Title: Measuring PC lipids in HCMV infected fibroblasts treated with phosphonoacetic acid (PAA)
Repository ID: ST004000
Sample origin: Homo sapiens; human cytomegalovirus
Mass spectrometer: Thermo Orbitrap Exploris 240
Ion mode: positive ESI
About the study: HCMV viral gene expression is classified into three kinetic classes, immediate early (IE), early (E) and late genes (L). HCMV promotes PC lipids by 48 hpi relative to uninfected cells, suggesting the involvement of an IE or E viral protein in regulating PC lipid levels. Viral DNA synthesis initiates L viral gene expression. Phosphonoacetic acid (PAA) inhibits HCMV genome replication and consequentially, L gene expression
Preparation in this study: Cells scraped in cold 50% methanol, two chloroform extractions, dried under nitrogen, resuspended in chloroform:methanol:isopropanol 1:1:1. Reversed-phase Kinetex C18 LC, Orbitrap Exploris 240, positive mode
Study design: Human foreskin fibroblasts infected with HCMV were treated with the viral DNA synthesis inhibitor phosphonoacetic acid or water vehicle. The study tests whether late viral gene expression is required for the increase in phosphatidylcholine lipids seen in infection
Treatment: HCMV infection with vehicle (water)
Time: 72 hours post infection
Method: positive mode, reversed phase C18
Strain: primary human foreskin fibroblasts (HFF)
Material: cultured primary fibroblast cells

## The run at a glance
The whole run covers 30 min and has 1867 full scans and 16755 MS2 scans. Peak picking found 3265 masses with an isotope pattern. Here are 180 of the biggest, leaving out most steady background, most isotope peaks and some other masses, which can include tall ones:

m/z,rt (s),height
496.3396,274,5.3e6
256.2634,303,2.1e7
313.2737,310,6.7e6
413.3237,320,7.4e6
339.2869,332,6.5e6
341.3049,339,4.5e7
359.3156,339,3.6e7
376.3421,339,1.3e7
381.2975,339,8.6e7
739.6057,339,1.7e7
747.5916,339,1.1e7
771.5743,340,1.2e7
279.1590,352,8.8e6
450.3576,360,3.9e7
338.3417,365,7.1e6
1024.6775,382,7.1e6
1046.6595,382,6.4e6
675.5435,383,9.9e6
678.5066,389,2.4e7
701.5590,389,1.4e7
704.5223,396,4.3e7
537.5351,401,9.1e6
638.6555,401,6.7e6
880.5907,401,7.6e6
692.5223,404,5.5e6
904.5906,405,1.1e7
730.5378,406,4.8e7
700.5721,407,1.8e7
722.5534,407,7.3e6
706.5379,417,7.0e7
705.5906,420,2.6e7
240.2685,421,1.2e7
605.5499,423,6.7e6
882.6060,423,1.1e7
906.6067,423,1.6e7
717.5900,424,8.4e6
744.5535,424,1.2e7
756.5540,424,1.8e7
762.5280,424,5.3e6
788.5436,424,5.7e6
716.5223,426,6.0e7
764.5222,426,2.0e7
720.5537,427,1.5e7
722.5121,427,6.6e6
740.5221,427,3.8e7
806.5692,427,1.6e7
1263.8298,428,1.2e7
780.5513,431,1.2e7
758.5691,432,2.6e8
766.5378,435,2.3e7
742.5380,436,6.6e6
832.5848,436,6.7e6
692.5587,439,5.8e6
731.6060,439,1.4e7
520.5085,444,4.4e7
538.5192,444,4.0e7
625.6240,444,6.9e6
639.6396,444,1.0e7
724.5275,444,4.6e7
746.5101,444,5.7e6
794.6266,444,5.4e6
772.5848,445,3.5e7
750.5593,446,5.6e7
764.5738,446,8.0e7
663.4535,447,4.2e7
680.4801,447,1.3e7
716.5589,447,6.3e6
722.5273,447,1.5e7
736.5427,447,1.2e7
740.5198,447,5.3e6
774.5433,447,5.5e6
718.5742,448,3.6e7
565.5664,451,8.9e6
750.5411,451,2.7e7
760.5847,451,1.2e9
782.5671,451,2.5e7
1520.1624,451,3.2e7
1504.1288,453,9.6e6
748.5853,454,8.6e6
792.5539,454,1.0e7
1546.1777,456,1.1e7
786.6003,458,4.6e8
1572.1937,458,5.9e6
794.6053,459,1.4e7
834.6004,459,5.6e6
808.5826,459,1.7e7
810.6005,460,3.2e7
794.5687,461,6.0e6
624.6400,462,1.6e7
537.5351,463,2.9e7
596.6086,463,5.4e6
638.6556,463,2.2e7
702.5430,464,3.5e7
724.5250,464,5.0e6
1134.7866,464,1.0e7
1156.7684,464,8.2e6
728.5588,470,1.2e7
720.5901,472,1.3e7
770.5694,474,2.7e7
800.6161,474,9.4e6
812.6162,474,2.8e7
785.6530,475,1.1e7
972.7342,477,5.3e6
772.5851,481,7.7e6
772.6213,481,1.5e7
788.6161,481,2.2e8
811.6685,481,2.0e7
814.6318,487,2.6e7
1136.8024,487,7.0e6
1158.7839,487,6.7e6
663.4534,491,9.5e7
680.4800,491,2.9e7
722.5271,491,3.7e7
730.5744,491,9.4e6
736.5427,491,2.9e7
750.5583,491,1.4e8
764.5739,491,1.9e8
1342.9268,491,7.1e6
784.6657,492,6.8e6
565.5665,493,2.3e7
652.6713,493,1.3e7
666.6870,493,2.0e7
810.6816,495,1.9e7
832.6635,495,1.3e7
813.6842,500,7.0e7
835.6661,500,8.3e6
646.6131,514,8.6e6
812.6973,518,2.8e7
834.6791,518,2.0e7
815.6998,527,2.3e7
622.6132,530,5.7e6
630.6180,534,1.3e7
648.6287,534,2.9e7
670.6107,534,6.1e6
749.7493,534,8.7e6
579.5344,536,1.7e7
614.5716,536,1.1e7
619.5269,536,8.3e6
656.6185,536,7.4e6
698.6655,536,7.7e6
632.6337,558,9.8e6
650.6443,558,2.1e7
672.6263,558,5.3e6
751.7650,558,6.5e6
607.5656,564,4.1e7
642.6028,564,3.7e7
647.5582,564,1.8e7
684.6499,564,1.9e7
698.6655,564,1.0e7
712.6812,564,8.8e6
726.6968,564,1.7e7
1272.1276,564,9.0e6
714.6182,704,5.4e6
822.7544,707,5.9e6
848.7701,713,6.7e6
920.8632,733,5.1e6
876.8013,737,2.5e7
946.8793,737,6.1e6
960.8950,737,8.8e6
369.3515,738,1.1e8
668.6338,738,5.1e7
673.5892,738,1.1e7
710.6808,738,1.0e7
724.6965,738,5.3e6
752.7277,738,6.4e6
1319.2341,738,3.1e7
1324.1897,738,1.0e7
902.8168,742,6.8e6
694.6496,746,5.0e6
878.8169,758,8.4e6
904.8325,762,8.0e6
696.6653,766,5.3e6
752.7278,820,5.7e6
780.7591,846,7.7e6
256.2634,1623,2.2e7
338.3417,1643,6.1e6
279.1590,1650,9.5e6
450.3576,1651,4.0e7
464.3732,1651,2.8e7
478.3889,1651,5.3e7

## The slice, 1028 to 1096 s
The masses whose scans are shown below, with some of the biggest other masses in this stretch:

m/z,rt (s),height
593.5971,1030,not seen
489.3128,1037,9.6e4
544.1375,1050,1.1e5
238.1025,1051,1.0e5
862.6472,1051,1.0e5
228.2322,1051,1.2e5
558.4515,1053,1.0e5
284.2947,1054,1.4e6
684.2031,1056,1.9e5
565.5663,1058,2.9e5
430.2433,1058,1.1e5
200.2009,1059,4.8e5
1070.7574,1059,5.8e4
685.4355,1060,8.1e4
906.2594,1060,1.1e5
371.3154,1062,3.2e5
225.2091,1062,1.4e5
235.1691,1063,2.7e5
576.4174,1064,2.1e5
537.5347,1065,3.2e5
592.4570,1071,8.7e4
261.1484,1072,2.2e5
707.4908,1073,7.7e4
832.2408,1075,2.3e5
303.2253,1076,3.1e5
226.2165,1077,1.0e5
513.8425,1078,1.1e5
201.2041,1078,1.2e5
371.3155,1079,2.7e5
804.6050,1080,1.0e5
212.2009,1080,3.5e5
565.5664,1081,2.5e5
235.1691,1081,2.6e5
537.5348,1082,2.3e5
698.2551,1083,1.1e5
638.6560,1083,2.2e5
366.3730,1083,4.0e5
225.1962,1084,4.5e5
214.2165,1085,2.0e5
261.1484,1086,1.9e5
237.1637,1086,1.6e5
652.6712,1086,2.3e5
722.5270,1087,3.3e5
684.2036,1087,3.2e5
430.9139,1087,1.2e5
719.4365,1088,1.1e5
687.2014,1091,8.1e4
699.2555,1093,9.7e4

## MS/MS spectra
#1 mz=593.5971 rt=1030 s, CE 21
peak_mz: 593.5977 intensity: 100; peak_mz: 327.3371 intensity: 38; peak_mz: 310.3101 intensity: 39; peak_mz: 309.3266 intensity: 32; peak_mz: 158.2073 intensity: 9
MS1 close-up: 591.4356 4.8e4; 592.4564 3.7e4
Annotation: [M+H]+ of C38H76N2O2; a weak lead is CCCCCCCCCCCCCCCCCC(=O)NCCNC(=O)CCCCCCCCCCCCCCCCC or something close to it.
Peaks: 593.5977 = C38H77N2O2+ (precursor) | 327.3371 = C20H43N2O+ | 310.3101 = C20H40NO+ | 309.3266 = C20H41N2+
Structure candidates for C38H76N2O2 [M+H]+, most likely first: CCCCCCCCCCCCCCCCCC(=O)NCCNC(=O)CCCCCCCCCCCCCCCCC, p=39% | something else, p=61%

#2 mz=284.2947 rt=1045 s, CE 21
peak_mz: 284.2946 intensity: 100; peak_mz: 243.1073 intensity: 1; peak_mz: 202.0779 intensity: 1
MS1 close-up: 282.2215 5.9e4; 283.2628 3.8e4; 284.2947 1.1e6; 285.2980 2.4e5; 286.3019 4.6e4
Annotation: The ion is C18H38NO+. Possibly formed in the source.

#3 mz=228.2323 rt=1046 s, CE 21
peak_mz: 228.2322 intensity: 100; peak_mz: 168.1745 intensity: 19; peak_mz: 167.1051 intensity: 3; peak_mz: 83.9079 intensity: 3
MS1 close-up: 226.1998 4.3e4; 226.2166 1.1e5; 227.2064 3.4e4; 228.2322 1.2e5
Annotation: The ion is C14H30NO+.
Peaks: 228.2322 = C14H30NO+ (precursor) | 168.1745 = C11H22N+ (C3H8O lost)

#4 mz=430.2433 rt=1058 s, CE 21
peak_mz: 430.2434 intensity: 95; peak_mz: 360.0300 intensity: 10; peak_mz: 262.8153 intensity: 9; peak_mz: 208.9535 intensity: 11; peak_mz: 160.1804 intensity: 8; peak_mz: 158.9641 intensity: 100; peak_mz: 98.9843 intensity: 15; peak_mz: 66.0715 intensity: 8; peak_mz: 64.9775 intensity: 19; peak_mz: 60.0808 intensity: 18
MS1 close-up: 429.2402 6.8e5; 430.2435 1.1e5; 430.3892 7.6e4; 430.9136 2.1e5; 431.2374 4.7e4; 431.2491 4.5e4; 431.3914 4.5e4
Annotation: No annotation. The spectrum may be mixed.

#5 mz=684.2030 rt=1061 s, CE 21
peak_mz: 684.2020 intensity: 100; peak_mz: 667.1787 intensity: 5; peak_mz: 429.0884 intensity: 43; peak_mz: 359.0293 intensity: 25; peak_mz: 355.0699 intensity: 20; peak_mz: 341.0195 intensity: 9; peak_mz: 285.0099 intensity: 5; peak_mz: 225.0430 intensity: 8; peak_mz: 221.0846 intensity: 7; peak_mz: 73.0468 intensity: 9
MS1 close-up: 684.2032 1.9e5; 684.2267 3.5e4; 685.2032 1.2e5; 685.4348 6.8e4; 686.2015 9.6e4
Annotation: Likely siloxane background ion.

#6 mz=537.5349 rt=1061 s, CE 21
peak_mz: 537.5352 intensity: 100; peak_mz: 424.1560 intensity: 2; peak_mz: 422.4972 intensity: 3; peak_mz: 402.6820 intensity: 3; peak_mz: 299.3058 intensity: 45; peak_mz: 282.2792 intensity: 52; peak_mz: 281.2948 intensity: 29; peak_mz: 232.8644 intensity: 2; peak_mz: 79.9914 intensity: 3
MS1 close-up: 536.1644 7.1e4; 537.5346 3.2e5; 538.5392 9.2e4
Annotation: Likely N-[2-(hexadecanoylamino)ethyl]hexadecanamide, CCCCCCCCCCCCCCCC(=O)NCCNC(=O)CCCCCCCCCCCCCCC or a close isomer (C34H68N2O2, [M+H]+).
Peaks: 537.5352 = C34H69N2O2+ (precursor) | 299.3058 = C18H39N2O+ | 282.2792 = C18H36NO+ | 281.2948 = C18H37N2+

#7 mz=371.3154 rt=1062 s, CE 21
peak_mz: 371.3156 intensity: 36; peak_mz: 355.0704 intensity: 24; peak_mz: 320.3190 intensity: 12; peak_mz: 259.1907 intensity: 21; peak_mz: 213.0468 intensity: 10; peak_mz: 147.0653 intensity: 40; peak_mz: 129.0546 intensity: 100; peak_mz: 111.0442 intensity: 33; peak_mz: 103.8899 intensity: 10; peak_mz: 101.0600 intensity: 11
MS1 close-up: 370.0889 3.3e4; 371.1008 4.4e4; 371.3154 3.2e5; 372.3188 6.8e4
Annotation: [M+H]+ of C22H42O4, probably Di(2-ethylhexyl) adipate, CCCCC(CC)COC(=O)CCCCC(=O)OCC(CC)CCCC.
Peaks: 371.3156 = C22H43O4+ (precursor) | 259.1907 = C14H27O4+ (piece *OC(=O)CCCCC(=O)OCC(CC)CCCC) | 147.0653 = C6H11O4+ | 129.0546 = C6H9O3+ | 111.0442 = C6H7O2+ | 101.0600 = C5H9O2+
Structure candidates for C22H42O4 [M+H]+, most likely first: Di(2-ethylhexyl) adipate, CCCCC(CC)COC(=O)CCCCC(=O)OCC(CC)CCCC, p=72% | Dioctyl adipate, CCCCCCCCOC(=O)CCCCC(=O)OCCCCCCCC, p=7% | something else, p=21%

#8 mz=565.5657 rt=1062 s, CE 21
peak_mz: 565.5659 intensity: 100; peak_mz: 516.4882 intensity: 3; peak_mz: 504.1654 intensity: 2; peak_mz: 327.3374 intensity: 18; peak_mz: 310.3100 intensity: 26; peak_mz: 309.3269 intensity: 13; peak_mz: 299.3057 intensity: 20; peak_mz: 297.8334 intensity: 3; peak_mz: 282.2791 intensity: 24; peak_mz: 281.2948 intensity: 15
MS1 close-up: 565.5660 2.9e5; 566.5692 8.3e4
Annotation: Likely N-[2-(hexadecanoylamino)ethyl]octadecanamide, CCCCCCCCCCCCCCCCCC(=O)NCCNC(=O)CCCCCCCCCCCCCCC or a close isomer (C36H72N2O2, [M+H]+).
Peaks: 565.5659 = C36H73N2O2+ (precursor) | 327.3374 = C20H43N2O+ | 310.3100 = C20H40NO+ | 309.3269 = C20H41N2+ | 299.3057 = C18H39N2O+ | 282.2791 = C18H36NO+ | 281.2948 = C18H37N2+

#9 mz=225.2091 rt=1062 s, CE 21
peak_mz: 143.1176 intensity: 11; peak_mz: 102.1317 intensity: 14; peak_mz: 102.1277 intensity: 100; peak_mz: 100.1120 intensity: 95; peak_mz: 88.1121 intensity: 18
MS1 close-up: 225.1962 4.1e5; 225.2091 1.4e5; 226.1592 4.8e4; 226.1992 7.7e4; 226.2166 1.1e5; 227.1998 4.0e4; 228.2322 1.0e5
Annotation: No annotation. The spectrum may be mixed.

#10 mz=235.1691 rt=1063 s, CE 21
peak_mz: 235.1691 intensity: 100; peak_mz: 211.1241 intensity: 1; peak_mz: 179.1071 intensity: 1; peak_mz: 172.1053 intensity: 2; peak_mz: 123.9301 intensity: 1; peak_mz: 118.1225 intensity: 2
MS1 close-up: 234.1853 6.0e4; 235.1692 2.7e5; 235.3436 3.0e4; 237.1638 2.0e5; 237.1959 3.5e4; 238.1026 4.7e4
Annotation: Ion formula probably C15H23O2+.

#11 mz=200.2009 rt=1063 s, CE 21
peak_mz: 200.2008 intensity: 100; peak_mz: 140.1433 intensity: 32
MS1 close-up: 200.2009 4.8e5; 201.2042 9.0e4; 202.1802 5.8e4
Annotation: Ion C12H26NO+, likely [M+H]+ of C12H25NO; structure open.
Peaks: 200.2008 = C12H26NO+ (precursor) | 140.1433 = C9H18N+ (C3H8O lost)

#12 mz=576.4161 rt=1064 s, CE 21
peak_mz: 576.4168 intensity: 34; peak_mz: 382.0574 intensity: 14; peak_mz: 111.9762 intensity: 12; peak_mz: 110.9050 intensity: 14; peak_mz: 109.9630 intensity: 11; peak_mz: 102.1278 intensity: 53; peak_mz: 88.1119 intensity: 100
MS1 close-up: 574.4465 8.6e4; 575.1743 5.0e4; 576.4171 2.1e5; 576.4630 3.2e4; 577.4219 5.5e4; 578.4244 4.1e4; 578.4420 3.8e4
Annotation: Ranked ion formulas (unconfirmed): C36H54N3O3+, score 0.10.

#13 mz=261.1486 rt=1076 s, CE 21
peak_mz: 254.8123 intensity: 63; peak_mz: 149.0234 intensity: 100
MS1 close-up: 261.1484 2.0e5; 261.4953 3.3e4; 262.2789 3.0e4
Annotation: The ion is C16H21O3+. Another ion of the same compound would help confirm this.
Peaks: 149.0234 = C8H5O3+ (C8H16 lost)

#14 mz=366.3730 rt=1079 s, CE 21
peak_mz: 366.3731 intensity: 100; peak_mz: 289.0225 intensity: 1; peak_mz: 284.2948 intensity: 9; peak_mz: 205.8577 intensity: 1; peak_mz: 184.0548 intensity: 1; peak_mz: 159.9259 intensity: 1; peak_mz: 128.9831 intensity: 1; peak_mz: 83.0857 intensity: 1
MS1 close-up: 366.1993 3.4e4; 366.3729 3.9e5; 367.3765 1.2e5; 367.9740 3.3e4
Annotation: The ion is C24H48NO+.
Peaks: 366.3731 = C24H48NO+ (precursor) | 284.2948 = C18H38NO+ (C6H10 lost) | 83.0857 = C6H11+
Structure candidates for C24H47NO [M+H]+, most likely first: N-cyclohexyloctadecanamide, CCCCCCCCCCCCCCCCCC(=O)NC1CCCCC1, p=18% | something else, p=82%

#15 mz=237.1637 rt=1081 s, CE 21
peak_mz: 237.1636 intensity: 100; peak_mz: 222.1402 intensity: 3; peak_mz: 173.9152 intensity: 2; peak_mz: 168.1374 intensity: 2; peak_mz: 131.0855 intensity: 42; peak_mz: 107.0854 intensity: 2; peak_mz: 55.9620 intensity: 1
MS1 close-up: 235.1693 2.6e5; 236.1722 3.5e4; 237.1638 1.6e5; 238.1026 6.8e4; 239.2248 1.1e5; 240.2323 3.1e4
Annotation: The ion is C18H21+.
Peaks: 237.1636 = C18H21+ (precursor) | 131.0855 = C10H11+ (C8H10 lost) | 107.0854 = C8H11+ (C10H10 lost)

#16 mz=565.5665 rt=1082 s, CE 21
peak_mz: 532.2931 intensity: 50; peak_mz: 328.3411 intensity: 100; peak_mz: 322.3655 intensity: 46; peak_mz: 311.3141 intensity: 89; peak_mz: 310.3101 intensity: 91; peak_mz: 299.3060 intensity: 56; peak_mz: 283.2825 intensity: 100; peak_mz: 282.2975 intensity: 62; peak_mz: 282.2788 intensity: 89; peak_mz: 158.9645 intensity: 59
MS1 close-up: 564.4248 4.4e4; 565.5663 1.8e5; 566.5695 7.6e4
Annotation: Ion formula probably C36H73N2O2+. Some main peaks are unassigned, so the spectrum may be mixed.

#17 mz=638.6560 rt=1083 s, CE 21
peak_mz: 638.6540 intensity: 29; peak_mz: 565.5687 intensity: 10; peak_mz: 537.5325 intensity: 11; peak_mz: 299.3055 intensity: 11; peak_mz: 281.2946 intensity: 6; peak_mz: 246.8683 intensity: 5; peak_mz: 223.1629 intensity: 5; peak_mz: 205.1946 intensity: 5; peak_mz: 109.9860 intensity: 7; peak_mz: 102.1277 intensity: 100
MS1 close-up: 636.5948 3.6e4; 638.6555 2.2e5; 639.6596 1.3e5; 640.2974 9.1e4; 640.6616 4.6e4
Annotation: Ranked ion formulas (unconfirmed): C40H84N3O2+, score 0.28.

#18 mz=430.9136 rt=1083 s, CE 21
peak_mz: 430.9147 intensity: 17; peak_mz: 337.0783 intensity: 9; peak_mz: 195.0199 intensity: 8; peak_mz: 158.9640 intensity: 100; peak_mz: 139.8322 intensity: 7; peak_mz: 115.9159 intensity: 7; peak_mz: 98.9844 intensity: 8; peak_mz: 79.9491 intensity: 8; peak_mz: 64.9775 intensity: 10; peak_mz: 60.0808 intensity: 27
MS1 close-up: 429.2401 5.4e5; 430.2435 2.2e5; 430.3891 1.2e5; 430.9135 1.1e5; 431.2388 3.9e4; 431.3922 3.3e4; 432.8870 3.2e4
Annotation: Likely salt cluster ion. The spectrum may be mixed.

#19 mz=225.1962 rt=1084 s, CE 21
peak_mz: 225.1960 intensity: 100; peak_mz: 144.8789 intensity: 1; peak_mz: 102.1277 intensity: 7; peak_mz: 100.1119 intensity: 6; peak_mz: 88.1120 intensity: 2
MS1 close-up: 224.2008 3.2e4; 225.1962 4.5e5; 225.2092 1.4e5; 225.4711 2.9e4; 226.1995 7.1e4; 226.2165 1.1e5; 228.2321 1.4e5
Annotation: Dicyclohexylurea, O=C(NC1CCCCC1)NC1CCCCC1; C13H24N2O, [M+H]+. No standard was run.
Peaks: 225.1960 = C13H25N2O+ (precursor) | 102.1277 = C6H16N+ (C7H9NO lost) | 100.1119 = C6H14N+ (piece *NC1CCCCC1) | 88.1120 = C5H14N+ (C8H11NO lost)
Structure candidates for C13H24N2O [M+H]+, most likely first: Dicyclohexylurea, O=C(NC1CCCCC1)NC1CCCCC1, p=92% | something else, p=8%

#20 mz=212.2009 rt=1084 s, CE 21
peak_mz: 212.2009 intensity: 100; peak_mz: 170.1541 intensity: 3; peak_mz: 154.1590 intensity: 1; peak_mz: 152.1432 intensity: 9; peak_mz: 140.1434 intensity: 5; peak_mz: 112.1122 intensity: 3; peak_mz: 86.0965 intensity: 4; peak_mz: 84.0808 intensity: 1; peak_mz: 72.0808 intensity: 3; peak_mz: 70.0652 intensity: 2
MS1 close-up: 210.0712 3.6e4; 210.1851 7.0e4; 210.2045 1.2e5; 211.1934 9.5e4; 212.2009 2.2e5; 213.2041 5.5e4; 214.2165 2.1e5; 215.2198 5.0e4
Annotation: The ion is C13H26NO+.
Peaks: 212.2009 = C13H26NO+ (precursor) | 170.1541 = C10H20NO+ (C3H6 lost) | 154.1590 = C10H20N+ (C3H6O lost) | 152.1432 = C10H18N+ (C3H8O lost) | 140.1434 = C9H18N+ (C4H8O lost) | 112.1122 = C7H14N+ (C6H12O lost) | 86.0965 = C5H12N+ (C8H14O lost) | 84.0808 = C5H10N+ (C8H16O lost) | 72.0808 = C4H10N+ (C9H16O lost) | 70.0652 = C4H8N+ (C9H18O lost)

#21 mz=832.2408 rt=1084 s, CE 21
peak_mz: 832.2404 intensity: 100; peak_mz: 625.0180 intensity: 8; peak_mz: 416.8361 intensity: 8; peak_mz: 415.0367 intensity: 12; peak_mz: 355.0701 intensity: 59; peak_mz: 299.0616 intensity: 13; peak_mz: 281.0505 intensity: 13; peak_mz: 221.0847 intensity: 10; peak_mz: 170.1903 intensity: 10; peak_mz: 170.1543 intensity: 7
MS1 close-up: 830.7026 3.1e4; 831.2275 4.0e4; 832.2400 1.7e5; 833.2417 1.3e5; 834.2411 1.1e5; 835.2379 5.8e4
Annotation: Not annotated.

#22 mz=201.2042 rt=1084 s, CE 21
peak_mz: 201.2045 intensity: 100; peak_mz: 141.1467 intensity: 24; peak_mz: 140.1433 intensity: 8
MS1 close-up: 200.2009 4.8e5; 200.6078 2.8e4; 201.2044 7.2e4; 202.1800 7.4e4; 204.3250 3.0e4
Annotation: The ion is C12H26NO+. The selected precursor is its M+1 isotope peak.

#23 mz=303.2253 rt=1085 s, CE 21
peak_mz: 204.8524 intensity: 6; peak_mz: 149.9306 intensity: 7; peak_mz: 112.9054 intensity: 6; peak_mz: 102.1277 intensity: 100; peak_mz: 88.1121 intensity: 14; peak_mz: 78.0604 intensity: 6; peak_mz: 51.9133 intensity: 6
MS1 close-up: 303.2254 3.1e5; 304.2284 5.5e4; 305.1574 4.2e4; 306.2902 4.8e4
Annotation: No confident match or formula.

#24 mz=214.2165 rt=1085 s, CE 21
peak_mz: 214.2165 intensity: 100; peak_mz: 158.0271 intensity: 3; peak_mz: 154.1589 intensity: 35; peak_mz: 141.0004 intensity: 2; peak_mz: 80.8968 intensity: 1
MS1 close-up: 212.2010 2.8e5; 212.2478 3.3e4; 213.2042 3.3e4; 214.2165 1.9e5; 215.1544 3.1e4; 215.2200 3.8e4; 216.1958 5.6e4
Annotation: Ion C13H28NO+, likely [M+H]+ of C13H27NO; structure open.
Peaks: 214.2165 = C13H28NO+ (precursor) | 154.1589 = C10H20N+ (C3H8O lost)

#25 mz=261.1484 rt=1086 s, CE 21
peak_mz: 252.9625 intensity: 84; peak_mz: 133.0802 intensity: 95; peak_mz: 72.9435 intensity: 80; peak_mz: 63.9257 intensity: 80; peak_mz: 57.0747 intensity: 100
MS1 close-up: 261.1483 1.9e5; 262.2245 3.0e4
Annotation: The ion is C16H21O3+. Another ion of the same compound would help confirm this. Some main peaks are unassigned, so the spectrum may be mixed.

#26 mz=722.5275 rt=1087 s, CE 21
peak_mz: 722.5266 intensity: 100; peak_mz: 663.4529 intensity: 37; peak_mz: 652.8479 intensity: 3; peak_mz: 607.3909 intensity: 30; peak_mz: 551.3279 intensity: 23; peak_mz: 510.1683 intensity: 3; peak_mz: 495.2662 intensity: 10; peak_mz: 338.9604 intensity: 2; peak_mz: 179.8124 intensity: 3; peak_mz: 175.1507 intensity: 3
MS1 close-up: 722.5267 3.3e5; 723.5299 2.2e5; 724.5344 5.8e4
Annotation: Mass differences fit C3H9N to 663.4529. Ranked ion formulas (unconfirmed): C45H73NO4P+, score 0.25.

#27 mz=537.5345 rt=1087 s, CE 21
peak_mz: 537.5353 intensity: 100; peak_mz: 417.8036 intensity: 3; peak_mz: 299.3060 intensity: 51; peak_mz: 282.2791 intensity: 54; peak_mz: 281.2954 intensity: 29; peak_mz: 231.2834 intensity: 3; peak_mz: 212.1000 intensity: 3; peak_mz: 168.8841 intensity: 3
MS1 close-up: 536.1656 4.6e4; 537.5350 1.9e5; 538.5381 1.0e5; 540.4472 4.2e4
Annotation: Likely N-[2-(hexadecanoylamino)ethyl]hexadecanamide, CCCCCCCCCCCCCCCC(=O)NCCNC(=O)CCCCCCCCCCCCCCC or a close isomer (C34H68N2O2, [M+H]+).
Peaks: 537.5353 = C34H69N2O2+ (precursor) | 299.3060 = C18H39N2O+ | 282.2791 = C18H36NO+ | 281.2954 = C18H37N2+

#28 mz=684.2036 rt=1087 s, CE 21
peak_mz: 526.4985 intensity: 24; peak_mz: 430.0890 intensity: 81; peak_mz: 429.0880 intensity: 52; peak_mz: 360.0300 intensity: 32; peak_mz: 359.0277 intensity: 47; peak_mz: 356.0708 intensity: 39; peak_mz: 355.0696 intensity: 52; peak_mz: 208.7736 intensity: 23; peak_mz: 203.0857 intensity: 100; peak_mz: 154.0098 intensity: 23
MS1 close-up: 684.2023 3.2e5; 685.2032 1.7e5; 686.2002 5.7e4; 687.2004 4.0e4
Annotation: Likely siloxane background ion. This scan alone may not settle the call.

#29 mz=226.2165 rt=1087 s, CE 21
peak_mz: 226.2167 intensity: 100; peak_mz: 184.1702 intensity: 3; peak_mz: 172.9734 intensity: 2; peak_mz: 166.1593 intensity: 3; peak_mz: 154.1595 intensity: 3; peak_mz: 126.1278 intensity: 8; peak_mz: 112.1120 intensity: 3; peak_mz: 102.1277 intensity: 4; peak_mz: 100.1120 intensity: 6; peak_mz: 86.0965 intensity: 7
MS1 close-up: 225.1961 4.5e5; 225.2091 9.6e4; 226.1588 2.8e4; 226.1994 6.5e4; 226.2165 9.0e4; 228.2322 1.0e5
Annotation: Ion formula probably C14H28NO+. The spectrum may be mixed.
Peaks: 226.2167 = C14H28NO+ (precursor) | 184.1702 = C11H22NO+ (C3H6 lost) | 166.1593 = C11H20N+ (C3H8O lost) | 154.1595 = C10H20N+ (C4H8O lost) | 126.1278 = C8H16N+ (C6H12O lost) | 112.1120 = C7H14N+ (C7H14O lost) | 102.1277 = C6H16N+ (C8H12O lost) | 100.1120 = C6H14N+ (C8H14O lost) | 86.0965 = C5H12N+ (C9H16O lost)

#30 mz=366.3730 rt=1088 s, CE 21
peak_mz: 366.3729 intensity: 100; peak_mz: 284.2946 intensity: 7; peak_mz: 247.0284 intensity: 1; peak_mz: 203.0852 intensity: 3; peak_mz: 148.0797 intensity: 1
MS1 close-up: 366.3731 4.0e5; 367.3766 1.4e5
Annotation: Ion formula probably C24H48NO+.
Peaks: 366.3729 = C24H48NO+ (precursor) | 284.2946 = C18H38NO+ (C6H10 lost)

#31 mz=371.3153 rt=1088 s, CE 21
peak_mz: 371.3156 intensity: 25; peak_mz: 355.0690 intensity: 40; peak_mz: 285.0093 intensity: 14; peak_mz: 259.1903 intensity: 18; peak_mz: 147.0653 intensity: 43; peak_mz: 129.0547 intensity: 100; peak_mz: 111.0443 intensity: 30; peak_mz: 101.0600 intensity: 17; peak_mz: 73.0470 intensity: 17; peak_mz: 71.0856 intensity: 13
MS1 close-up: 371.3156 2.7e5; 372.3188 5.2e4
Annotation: [M+H]+ of C22H42O4, probably Di(2-ethylhexyl) adipate, CCCCC(CC)COC(=O)CCCCC(=O)OCC(CC)CCCC. Likely class: Fatty Acyls.
Peaks: 371.3156 = C22H43O4+ (precursor) | 259.1903 = C14H27O4+ (piece *OC(=O)CCCCC(=O)OCC(CC)CCCC) | 147.0653 = C6H11O4+ | 129.0547 = C6H9O3+ | 111.0443 = C6H7O2+ | 101.0600 = C5H9O2+ | 71.0856 = C5H11+
Structure candidates for C22H42O4 [M+H]+, most likely first: Di(2-ethylhexyl) adipate, CCCCC(CC)COC(=O)CCCCC(=O)OCC(CC)CCCC, p=73% | Dioctyl adipate, CCCCCCCCOC(=O)CCCCC(=O)OCCCCCCCC, p=7% | something else, p=20%

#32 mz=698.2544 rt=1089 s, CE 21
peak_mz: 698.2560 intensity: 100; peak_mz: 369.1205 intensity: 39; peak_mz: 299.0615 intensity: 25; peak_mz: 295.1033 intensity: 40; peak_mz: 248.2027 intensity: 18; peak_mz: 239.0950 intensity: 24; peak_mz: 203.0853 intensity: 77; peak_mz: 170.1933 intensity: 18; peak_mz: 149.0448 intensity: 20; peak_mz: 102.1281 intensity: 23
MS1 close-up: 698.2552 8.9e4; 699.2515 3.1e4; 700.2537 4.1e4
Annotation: No annotation.

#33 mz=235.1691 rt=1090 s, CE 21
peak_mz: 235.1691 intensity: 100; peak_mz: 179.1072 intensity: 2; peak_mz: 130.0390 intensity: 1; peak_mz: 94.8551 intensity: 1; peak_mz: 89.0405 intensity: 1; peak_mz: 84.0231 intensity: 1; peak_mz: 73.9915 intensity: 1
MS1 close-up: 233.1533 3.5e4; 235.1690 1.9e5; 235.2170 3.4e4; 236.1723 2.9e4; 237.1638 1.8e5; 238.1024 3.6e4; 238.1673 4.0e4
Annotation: Ion formula probably C15H23O2+.

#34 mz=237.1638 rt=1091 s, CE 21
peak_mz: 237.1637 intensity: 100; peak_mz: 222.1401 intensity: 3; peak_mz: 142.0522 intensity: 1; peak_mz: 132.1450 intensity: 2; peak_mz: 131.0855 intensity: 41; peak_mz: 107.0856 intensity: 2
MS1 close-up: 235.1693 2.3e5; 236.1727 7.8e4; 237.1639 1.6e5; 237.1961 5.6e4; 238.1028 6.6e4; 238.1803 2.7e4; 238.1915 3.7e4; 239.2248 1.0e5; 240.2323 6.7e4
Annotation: The ion is C18H21+.
Peaks: 237.1637 = C18H21+ (precursor) | 131.0855 = C10H11+ (C8H10 lost) | 107.0856 = C8H11+ (C10H10 lost)

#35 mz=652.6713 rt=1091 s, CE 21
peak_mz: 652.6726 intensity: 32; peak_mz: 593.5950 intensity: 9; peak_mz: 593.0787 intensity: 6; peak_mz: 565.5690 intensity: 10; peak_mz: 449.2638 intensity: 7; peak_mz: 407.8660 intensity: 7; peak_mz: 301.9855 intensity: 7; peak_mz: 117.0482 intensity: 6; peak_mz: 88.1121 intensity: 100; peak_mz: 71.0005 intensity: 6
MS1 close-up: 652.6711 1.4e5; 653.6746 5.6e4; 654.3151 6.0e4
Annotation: Ranked ion formulas (unconfirmed): C41H86N3O2+, score 0.09.

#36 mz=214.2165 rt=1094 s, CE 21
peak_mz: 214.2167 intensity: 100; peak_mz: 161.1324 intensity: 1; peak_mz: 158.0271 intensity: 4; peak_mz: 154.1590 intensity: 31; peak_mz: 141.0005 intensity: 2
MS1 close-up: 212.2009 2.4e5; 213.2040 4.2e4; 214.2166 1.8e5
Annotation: Ion C13H28NO+, likely [M+H]+ of C13H27NO; structure open.
Peaks: 214.2167 = C13H28NO+ (precursor) | 154.1590 = C10H20N+ (C3H8O lost)

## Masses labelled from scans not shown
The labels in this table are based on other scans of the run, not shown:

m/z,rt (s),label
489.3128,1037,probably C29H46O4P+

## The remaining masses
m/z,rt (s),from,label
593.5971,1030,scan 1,"tentatively CCCCCCCCCCCCCCCCCC(=O)NCCNC(=O)CCCCCCCCCCCCCCCCC or an isomer, C38H76N2O2 [M+H]+, usually a lab contaminant (not in the survey scan, so doubtful)"
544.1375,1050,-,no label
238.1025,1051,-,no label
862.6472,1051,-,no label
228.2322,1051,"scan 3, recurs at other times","C14H30NO+ (perhaps background, or a peak's tail)"
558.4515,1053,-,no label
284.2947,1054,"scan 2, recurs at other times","probably C18H38NO+ (perhaps background, or a peak's tail)"
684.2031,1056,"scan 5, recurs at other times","probably a siloxane background ion (perhaps background, or a peak's tail)"
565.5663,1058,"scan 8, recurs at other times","likely N-[2-(hexadecanoylamino)ethyl]octadecanamide or an isomer, C36H72N2O2 [M+H]+, usually a lab contaminant (perhaps background, or a peak's tail)"
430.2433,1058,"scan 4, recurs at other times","no label (perhaps background, or a peak's tail)"
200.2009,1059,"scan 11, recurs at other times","probably C12H25NO [M+H]+ (perhaps background, or a peak's tail)"
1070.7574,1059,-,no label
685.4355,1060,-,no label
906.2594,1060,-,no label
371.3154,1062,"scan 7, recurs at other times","likely Di(2-ethylhexyl) adipate, C22H42O4 [M+H]+, usually a lab contaminant (perhaps background, or a peak's tail)"
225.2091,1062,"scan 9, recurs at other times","no label (perhaps background, or a peak's tail)"
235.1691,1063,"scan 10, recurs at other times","tentatively C15H23O2+ (perhaps background, or a peak's tail)"
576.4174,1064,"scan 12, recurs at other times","no label (perhaps background, or a peak's tail)"
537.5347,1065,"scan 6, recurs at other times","likely N-[2-(hexadecanoylamino)ethyl]hexadecanamide or an isomer, C34H68N2O2 [M+H]+, usually a lab contaminant (perhaps background, or a peak's tail)"
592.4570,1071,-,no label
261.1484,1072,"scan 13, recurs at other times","probably C16H21O3+ (perhaps background, or a peak's tail)"
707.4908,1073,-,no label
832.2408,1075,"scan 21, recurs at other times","no label (perhaps background, or a peak's tail)"
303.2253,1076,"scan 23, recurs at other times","no label (perhaps background, or a peak's tail)"
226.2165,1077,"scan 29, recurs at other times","tentatively C14H28NO+ (the spectrum may be mixed) (perhaps background, or a peak's tail)"
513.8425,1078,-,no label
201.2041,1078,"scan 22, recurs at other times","perhaps an isotope peak of C12H26NO+ (perhaps background, or a peak's tail)"
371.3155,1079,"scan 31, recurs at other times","likely Di(2-ethylhexyl) adipate, C22H42O4 [M+H]+, usually a lab contaminant (perhaps background, or a peak's tail)"
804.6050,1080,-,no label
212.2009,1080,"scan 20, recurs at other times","C13H26NO+ (perhaps background, or a peak's tail)"
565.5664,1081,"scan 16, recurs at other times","tentatively C36H73N2O2+ (the spectrum may be mixed) (perhaps background, or a peak's tail)"
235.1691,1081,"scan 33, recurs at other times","tentatively C15H23O2+ (perhaps background, or a peak's tail)"
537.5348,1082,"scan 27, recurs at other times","likely N-[2-(hexadecanoylamino)ethyl]hexadecanamide or an isomer, C34H68N2O2 [M+H]+, usually a lab contaminant (perhaps background, or a peak's tail)"
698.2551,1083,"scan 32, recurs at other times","no label (perhaps background, or a peak's tail)"
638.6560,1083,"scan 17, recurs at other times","no label (perhaps background, or a peak's tail)"
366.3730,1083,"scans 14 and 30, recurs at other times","C24H48NO+ (perhaps background, or a peak's tail)"
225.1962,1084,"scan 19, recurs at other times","Dicyclohexylurea, C13H24N2O [M+H]+, usually a lab contaminant (perhaps background, or a peak's tail)"
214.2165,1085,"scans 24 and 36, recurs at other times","probably C13H27NO [M+H]+ (perhaps background, or a peak's tail)"
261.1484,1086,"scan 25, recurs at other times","probably C16H21O3+ (the spectrum may be mixed) (perhaps background, or a peak's tail)"
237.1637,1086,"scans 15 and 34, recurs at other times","C18H21+ (perhaps background, or a peak's tail)"
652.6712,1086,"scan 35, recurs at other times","no label (perhaps background, or a peak's tail)"
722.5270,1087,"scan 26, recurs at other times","no label (perhaps background, or a peak's tail)"
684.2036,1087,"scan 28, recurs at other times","probably a siloxane background ion (perhaps background, or a peak's tail)"
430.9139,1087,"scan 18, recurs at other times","probably a salt cluster ion (perhaps background, or a peak's tail)"
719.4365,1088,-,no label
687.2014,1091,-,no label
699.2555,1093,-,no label